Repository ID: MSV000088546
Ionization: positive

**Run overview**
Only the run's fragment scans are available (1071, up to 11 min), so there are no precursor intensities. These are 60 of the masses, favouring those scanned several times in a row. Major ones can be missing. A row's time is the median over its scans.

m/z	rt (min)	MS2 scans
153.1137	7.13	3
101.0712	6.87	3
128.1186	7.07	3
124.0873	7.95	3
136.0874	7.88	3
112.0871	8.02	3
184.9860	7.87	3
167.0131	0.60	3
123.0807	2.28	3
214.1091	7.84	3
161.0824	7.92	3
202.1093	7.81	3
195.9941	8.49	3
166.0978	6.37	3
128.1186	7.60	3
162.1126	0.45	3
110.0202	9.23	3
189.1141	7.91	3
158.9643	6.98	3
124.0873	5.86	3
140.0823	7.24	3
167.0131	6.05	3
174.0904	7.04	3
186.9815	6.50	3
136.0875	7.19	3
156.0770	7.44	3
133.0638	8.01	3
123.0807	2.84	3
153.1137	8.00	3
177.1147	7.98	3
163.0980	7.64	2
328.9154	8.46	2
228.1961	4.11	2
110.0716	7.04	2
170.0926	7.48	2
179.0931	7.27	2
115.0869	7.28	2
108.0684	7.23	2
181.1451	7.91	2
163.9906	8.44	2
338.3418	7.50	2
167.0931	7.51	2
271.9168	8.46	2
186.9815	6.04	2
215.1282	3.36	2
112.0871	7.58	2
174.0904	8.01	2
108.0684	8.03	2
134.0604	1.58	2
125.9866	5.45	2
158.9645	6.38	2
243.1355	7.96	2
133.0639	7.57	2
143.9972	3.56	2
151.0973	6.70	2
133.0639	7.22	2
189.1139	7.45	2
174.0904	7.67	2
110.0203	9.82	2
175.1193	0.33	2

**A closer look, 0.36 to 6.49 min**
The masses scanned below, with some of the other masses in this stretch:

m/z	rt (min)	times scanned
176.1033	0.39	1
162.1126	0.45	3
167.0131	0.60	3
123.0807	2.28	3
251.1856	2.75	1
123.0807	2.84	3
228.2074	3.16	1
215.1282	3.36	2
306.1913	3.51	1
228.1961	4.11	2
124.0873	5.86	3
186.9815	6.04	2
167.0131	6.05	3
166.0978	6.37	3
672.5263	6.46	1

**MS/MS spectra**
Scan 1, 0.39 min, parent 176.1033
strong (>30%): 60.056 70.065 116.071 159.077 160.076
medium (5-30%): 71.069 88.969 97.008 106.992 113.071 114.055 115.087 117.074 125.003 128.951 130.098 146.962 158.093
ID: Tentative: Citrulline (C6H13N3O3, [M+H]+), N=C(O)NCCCC(N)C(=O)O, or a close isomer. Belongs to Organic acids and derivatives / Carboxylic acids and derivatives.
Fragment ions:
m/z 159.077 C6H11N2O3+ loss of NH3
m/z 130.098 C5H12N3O+ loss of CH2O2
m/z 116.071 C5H10NO2+ loss of CH4N2O
m/z 115.087 C5H11N2O+ loss of CH3NO2
m/z 114.055 C5H8NO2+ loss of CH6N2O
m/z 113.071 C5H9N2O+ loss of CH5NO2
m/z 70.065 C4H8N+ loss of C2H6N2O3

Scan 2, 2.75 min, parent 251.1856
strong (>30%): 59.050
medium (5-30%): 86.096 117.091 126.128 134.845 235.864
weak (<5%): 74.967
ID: Likely formula C12H26O5 ([M+H]+, ion C12H27O5+). Class: Organooxygen compounds.
Fragment ions:
m/z 117.091 C6H13O2+ loss of C6H14O3
m/z 59.050 C3H7O+ loss of C9H20O4
Ranked candidates for C12H26O5 [M+H]+:
Tetrapropylene glycol, CC(O)COC(C)COC(C)COC(C)CO 0.53
CC(O)COC(C)COCC(C)OCC(C)O 0.06
1-[2-[2-(2-hydroxypropoxy)propoxy]propoxy]propan-2-ol, CC(O)COCC(C)OCC(C)OCC(C)O 0.05
CC(O)COCC(C)OC(C)COCC(C)O 0.05
3-[3-[3-(3-hydroxypropoxy)propoxy]propoxy]propan-1-ol, OCCCOCCCOCCCOCCCO 0.05
not listed 0.26

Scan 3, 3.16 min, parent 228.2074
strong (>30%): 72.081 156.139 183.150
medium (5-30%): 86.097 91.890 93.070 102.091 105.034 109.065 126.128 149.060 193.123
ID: The ion is C12H26N3O+.
Fragment ions:
m/z 183.150 C10H19N2O+ loss of C2H7N
m/z 156.139 C9H18NO+ loss of C3H8N2
m/z 126.128 C8H16N+ loss of C4H10N2O
m/z 109.065 C7H9O+
m/z 105.034 C7H5O+
m/z 102.091 C5H12NO+ loss of C7H14N2
m/z 93.070 C7H9+
m/z 86.097 C5H12N+ loss of C7H14N2O
m/z 72.081 C4H10N+ loss of C8H16N2O

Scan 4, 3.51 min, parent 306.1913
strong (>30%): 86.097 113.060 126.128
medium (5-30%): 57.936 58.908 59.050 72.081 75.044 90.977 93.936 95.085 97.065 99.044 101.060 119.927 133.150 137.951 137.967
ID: The ion is C14H28NO6+.
Fragment ions:
m/z 113.060 C6H9O2+ loss of C8H19NO4
m/z 101.060 C5H9O2+
m/z 99.044 C5H7O2+
m/z 97.065 C6H9O+
m/z 95.085 C7H11+
m/z 75.044 C3H7O2+
m/z 59.050 C3H7O+

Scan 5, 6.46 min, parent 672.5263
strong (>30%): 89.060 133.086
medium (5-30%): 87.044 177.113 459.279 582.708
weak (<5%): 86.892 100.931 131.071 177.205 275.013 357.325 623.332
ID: Likely formula C34H70O11 ([M+NH4]+, ion C34H74NO11+). Class: Organooxygen compounds.
Fragment ions:
m/z 177.113 C8H17O4+
m/z 133.086 C6H13O3+
m/z 131.071 C6H11O3+
m/z 89.060 C4H9O2+
m/z 87.044 C4H7O2+
Ranked candidates for C34H70O11 [M+NH4]+:
CCCCCCCCCCCCCCOCCOCCOCCOCCOCCOCCOCCOCCOCCOCCO 0.28
CCCCCCCCCCCCC(C)OCCOCCOCCOCCOCCOCCOCCOCCOCCOCCO (in silico) 0.05
not listed 0.67

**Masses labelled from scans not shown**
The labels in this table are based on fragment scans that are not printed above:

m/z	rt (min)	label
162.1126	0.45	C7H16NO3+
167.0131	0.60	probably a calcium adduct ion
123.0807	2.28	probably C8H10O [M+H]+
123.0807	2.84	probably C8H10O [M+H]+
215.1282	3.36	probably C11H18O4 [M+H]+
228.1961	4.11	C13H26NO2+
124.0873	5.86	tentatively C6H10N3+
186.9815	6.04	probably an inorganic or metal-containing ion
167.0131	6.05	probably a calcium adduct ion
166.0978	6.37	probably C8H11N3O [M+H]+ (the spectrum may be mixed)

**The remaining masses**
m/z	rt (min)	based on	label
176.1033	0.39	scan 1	tentatively Citrulline or an isomer, C6H13N3O3 [M+H]+
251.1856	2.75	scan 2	probably C12H26O5 [M+H]+
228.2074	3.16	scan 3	C12H26N3O+
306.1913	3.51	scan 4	C14H28NO6+
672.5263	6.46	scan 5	probably C34H70O11 [M+NH4]+, in a PEG-type series, so probably a contaminant